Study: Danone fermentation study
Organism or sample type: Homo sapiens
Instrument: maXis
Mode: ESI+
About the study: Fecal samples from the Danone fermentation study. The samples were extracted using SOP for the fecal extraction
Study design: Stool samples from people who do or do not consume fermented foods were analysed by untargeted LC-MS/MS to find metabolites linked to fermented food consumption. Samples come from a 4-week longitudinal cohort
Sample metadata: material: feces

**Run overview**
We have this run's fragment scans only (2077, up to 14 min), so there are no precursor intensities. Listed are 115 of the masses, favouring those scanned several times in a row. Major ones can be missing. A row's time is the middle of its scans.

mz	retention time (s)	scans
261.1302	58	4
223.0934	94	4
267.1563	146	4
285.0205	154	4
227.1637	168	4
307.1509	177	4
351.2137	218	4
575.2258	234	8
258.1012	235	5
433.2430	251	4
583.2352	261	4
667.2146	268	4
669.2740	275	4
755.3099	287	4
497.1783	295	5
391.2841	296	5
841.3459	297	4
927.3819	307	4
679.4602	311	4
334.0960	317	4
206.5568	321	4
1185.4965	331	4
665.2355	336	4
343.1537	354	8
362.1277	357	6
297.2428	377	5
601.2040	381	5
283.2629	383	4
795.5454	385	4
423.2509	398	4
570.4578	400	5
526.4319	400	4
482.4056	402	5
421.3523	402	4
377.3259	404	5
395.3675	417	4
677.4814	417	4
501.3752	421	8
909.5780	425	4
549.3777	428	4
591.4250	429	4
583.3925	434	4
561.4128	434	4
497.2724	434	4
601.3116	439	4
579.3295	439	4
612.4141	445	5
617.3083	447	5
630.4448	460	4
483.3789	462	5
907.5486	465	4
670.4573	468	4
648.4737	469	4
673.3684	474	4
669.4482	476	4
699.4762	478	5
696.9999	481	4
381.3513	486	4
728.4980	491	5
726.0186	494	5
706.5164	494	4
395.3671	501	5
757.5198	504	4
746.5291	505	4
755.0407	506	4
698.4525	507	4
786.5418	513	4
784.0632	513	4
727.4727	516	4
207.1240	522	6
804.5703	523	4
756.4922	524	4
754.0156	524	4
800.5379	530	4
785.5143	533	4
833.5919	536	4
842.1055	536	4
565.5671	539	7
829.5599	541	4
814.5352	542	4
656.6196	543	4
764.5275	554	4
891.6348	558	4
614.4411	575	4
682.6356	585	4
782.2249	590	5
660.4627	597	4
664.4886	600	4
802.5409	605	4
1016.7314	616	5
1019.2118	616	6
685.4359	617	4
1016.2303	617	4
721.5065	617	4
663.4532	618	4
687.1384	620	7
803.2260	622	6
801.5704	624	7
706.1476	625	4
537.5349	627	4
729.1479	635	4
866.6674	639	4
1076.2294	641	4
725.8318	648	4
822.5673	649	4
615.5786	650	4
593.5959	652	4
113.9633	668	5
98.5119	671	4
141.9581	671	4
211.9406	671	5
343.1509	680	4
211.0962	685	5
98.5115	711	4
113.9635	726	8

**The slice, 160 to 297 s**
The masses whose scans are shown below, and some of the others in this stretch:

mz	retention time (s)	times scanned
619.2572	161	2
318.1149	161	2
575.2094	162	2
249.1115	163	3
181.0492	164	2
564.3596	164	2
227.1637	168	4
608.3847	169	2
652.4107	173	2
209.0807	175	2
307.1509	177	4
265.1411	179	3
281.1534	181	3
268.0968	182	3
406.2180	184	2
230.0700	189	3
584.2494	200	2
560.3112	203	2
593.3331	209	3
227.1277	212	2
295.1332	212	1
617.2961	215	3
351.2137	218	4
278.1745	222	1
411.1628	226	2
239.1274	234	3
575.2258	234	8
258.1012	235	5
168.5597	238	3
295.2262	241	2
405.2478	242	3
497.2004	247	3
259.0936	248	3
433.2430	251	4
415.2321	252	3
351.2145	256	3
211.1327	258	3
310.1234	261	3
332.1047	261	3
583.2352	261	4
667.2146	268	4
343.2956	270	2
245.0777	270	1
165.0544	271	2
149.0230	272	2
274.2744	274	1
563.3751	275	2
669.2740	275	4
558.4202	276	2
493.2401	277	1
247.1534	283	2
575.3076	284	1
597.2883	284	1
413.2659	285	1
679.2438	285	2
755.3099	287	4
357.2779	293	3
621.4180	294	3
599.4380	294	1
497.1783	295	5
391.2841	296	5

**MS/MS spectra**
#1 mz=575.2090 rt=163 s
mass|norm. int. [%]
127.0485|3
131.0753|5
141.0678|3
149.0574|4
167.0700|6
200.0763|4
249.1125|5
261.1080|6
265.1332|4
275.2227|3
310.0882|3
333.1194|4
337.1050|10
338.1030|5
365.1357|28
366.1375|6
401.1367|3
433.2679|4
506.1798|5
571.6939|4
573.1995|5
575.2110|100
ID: Composition C27H36NaO12+; not identified further.
Annotated peaks: 149.0574 C7H10NaO2+; 167.0700 C9H11O3+; 249.1125 C14H17O4+; 261.1080 C13H18NaO4+; 275.2227 C15H31O4+; 333.1194 C14H21O9+; 337.1050 C18H18NaO5+; 365.1357 C20H22NaO5+; 401.1367 C25H21O5+; 506.1798 C25H30O11+•; 575.2110 C27H36NaO12+ precursor

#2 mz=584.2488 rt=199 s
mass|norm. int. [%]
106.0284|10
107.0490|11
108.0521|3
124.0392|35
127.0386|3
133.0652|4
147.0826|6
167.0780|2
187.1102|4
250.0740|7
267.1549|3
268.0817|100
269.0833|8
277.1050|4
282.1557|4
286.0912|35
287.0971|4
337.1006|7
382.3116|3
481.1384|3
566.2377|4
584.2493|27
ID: C31H38NO10+; most likely C31H37NO10 as [M+H]+. No structure assigned.
Chance of each structure for C31H37NO10 [M+H]+: O=C(OCC1OC(OC(CCc2ccc(O)cc2)CC(O)CCc2ccc(O)cc2)C(O)C(O)C1O)c1cccnc1 (in silico) 20%; none of these 80%
Annotated peaks: 106.0284 C6H4NO+; 107.0490 C7H7O+; 124.0392 C6H6NO2+; 133.0652 C9H9O+; 268.0817 C12H14NO6+; 286.0912 C12H16NO7+; 566.2377 C31H36NO9+ (loss of H2O); 584.2493 C31H38NO10+ precursor

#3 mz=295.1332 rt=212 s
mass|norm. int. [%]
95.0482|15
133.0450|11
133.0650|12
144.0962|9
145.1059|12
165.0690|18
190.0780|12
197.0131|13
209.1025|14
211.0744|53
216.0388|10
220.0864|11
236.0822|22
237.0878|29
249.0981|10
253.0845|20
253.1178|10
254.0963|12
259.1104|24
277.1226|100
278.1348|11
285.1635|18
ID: Composition C19H19O3+; not identified further.
Chance of each structure: O=C1C=CCCc2ccc(O)c(c2)-c2cc(ccc2O)CC1 as [M+H]+ 14%; O=C1CCc2ccc(O)c(c2)-c2cc(ccc2O)CCC(O)C1 as [M+H-H2O]+ 3%; none of these 83%
Annotated peaks: 95.0482 C6H7O+; 133.0650 C9H9O+; 165.0690 C13H9+; 190.0780 C15H10+•; 211.0744 C14H11O2+ (loss of C5H8O); 236.0822 C16H12O2+•; 253.0845 C16H13O3+ (loss of C3H6); 259.1104 C19H15O+ (loss of 2 H2O); 277.1226 C19H17O2+ (loss of H2O)

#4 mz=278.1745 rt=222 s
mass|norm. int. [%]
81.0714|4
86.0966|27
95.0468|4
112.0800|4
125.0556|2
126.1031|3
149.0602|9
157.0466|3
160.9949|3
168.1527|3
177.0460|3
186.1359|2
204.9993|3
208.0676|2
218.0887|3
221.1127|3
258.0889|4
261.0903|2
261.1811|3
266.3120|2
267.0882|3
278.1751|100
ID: Composition C16H24NO3+; not identified further.
Annotated peaks: 86.0966 C5H12N+; 149.0602 C9H9O2+; 278.1751 C16H24NO3+ precursor

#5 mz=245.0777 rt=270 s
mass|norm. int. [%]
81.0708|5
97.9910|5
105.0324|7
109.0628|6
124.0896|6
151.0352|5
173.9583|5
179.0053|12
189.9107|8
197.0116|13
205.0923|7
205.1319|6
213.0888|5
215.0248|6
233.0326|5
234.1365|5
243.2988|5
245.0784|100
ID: Ion formula probably C12H14NaO4+. This scan alone may not settle the call.

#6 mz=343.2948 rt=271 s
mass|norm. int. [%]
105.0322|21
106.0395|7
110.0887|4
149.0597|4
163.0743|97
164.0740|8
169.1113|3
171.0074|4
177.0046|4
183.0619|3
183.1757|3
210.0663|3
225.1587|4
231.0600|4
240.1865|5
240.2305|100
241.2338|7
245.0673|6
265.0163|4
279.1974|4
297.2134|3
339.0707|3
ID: Ion formula probably C19H39N2O3+. This scan alone may not settle the call.
Annotated peaks: 163.0743 C10H11O2+; 240.2305 C15H30NO+

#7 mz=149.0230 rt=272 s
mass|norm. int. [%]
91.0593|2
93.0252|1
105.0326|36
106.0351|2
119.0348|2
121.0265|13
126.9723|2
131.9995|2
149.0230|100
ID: Composition C8H5O3+; not identified further. This scan alone may not settle the call.
Annotated peaks: 105.0326 C7H5O+ (loss of CO2); 149.0230 C8H5O3+ precursor

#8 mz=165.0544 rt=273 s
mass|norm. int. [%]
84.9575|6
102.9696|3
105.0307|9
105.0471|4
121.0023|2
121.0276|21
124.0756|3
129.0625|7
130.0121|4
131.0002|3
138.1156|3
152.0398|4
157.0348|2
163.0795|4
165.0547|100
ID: Composition C9H9O3+; not identified further. This scan alone may not settle the call.

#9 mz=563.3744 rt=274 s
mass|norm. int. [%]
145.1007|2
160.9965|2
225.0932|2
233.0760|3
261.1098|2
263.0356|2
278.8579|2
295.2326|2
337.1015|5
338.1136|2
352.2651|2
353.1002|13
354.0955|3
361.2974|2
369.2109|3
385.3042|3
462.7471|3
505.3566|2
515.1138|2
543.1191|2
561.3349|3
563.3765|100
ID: Ion formula probably C27H56NaO10+. Another ion of the same compound would help confirm this.

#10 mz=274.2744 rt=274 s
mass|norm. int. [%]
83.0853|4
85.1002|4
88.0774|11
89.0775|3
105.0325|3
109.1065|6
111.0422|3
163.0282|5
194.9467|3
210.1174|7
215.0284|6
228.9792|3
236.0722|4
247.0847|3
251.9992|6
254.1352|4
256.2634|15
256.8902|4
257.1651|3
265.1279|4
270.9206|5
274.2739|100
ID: Composition C16H36NO2+; not identified further.

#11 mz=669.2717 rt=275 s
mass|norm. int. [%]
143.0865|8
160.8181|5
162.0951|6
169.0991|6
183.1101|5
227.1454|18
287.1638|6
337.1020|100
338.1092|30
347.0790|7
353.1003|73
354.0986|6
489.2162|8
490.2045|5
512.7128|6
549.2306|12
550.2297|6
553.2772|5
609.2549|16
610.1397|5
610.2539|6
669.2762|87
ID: Ion formula probably C30H46NaO15+. This scan alone may not settle the call.
Annotated peaks: 287.1638 C18H23O3+; 338.1092 C27H14+•; 489.2162 C19H37O14+; 609.2549 C30H41O13+; 669.2762 C30H46NaO15+ precursor

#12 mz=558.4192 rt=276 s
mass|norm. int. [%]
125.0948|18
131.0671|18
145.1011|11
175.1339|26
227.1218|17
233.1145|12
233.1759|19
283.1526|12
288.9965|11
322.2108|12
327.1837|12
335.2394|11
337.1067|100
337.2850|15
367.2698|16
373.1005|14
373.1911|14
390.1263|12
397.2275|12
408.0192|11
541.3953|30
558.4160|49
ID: Ion formula probably C27H60NO10+. This scan alone may not settle the call. Some main peaks are unassigned, so the spectrum may be mixed.

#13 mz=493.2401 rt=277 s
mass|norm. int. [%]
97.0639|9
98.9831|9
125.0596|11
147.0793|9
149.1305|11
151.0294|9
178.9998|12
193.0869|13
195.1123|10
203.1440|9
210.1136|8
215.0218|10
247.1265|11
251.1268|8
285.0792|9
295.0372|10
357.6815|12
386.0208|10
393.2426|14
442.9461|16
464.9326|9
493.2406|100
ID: Ion formula probably C24H38NaO9+. Another ion of the same compound would help confirm this.

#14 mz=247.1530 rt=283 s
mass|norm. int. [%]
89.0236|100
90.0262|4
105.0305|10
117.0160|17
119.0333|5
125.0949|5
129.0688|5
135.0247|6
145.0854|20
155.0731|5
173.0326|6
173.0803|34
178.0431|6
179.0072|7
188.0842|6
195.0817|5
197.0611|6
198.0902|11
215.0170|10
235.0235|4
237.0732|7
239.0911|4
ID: Ion formula probably C12H23O5+. This scan alone may not settle the call.
Chance of each structure for C12H22O5 [M+H]+: butyl 2-(2-butoxy-2-oxoethoxy)acetate, CCCCOC(=O)COCC(=O)OCCCC 21%; dibutyl (s)-malate, CCCCOC(=O)CC(O)C(=O)OCCCC 6%; none of these 73%
Annotated peaks: 89.0236 C3H5O3+; 119.0333 C4H7O4+; 125.0949 C8H13O+; 129.0688 C10H9+; 145.0854 C7H13O3+; 173.0803 C8H13O4+ (loss of C4H10O)

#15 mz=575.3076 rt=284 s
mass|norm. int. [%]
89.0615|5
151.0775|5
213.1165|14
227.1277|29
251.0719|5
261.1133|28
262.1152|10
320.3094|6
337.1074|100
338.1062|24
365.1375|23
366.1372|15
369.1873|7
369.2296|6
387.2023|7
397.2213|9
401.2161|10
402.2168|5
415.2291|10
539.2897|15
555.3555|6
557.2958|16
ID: Ion formula probably C28H47O12+. This scan alone may not settle the call. Some main peaks are unassigned, so the spectrum may be mixed.

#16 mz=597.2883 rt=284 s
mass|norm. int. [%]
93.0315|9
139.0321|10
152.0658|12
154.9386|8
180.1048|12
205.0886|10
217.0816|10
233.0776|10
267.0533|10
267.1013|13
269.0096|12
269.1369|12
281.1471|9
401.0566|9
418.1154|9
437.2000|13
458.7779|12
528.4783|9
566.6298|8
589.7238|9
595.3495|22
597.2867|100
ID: Composition C28H46NaO12+; not identified further. Another ion of the same compound would help confirm this.

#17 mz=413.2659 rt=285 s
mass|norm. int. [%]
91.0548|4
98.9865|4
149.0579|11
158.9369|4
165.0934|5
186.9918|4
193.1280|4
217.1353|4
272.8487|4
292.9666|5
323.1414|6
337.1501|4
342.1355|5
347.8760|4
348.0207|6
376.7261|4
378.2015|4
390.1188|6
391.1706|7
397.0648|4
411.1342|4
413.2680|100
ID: Ion formula probably C24H38NaO4+. This scan alone may not settle the call.

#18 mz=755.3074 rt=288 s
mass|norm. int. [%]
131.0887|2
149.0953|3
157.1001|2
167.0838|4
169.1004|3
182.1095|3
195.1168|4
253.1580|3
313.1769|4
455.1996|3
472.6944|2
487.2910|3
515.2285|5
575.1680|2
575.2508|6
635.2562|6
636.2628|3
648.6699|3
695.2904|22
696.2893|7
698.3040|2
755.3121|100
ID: Ion formula probably C34H52NaO17+.
Annotated peaks: 149.0953 C10H13O+; 157.1001 C12H13+; 169.1004 C13H13+; 182.1095 C14H14+•; 195.1168 C15H15+; 253.1580 C18H21O+; 313.1769 C18H26NaO3+; 487.2910 C25H43O9+; 515.2285 C19H40NaO14+; 635.2562 C28H43O16+; 755.3121 C34H52NaO17+ precursor

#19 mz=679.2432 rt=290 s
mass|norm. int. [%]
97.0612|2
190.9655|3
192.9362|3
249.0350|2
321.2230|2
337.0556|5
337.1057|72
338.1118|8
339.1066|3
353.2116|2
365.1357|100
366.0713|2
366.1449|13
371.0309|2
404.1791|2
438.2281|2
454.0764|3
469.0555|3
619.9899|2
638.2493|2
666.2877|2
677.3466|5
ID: Ion formula probably C35H35N8O5S+. This scan alone may not settle the call.
Chance of each structure for C35H34N8O5S [M+H]+: [C-]#[N+]C(=Cc1cc2c(s1)-c1ccc(N(C)CCOC(=O)NCc3ccc(COc4nc(N)nc5nc[nH]c45)cc3)cc1C2(C)C)C(=O)OC 16%; COC(=O)C(C#N)=Cc1cc2c(s1)-c1ccc(N(C)CCOC(=O)NCc3ccc(COc4nc(N)nc5nc[nH]c45)cc3)cc1C2(C)C 8%; none of these 76%

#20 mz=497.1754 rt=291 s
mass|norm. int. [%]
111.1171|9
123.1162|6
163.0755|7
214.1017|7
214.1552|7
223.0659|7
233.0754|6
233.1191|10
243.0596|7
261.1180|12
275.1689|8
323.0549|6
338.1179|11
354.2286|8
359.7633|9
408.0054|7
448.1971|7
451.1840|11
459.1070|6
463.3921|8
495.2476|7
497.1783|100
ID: Ion formula probably C25H30NaO9+. This scan alone may not settle the call.

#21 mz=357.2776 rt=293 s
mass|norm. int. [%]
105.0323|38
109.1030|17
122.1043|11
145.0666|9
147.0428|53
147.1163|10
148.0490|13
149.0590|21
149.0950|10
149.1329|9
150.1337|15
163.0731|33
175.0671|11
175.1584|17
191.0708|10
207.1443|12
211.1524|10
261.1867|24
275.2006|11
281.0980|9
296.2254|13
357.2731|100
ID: Fragments with one fitting formula: 149.1329 C11H17+, 147.1163 C11H15+. Formula: undetermined. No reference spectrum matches.

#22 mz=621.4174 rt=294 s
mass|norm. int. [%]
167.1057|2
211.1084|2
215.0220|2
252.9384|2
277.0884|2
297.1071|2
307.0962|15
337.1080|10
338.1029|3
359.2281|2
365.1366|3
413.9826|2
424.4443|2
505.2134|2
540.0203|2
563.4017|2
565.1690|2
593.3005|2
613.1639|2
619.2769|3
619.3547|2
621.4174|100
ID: Composition C30H62NaO11+; not identified further. Another ion of the same compound would help confirm this.

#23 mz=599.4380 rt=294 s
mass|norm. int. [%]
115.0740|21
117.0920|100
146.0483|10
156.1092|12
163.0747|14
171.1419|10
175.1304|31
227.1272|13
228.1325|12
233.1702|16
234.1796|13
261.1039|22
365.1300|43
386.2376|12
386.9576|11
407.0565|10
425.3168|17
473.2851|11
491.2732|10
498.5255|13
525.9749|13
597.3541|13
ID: Ion formula probably C30H63O11+. Some main peaks are unassigned, so the spectrum may be mixed.

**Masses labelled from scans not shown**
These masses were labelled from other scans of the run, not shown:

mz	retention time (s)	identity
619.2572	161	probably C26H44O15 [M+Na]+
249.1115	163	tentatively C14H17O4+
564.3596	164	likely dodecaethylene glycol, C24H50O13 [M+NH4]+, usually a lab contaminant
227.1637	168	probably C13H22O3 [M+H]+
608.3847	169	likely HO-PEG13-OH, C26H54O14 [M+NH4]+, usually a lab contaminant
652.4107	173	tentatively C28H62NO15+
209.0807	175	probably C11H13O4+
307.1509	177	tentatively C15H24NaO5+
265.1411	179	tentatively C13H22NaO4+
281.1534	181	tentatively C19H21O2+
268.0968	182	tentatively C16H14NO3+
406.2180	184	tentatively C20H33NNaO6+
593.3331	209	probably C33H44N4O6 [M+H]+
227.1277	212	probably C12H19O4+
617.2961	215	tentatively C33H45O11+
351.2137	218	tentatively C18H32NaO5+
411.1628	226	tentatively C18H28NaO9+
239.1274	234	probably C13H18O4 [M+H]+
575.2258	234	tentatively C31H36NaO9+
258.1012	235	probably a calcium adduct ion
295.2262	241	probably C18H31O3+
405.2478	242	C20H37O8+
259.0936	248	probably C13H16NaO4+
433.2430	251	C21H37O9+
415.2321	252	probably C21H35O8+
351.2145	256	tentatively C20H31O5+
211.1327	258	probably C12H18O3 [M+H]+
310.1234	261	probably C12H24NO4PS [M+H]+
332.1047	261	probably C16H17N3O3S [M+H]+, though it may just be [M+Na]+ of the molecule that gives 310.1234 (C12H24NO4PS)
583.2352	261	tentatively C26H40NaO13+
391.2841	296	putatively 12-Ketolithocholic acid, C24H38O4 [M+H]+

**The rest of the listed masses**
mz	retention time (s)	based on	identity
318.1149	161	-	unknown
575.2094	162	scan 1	C27H36NaO12+
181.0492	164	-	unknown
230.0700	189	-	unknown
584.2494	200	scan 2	probably C31H37NO10 [M+H]+
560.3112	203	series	probably an ethoxylated polymer, one of a series with steps of C2H4O
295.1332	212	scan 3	C19H19O3+
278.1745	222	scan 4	C16H24NO3+
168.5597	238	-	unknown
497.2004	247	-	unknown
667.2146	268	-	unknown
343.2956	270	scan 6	tentatively C19H39N2O3+
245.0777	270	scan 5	tentatively C12H14NaO4+
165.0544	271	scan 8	probably C9H9O3+
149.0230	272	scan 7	probably C8H5O3+
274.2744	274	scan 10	probably C16H36NO2+
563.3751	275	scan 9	tentatively C27H56NaO10+
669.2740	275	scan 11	tentatively C30H46NaO15+
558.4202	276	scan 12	tentatively C27H60NO10+ (the spectrum may be mixed)
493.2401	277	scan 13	tentatively C24H38NaO9+
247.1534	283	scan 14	tentatively C12H23O5+
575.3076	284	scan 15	tentatively C28H47O12+ (the spectrum may be mixed)
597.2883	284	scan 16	probably C28H46NaO12+
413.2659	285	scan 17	tentatively C24H38NaO4+
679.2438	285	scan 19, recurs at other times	tentatively C35H35N8O5S+ (perhaps background, or a peak's tail)
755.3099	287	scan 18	tentatively C34H52NaO17+
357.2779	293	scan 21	unknown
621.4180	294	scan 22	probably C30H62NaO11+
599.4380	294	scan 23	tentatively C30H63O11+ (the spectrum may be mixed)
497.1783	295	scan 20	tentatively C25H30NaO9+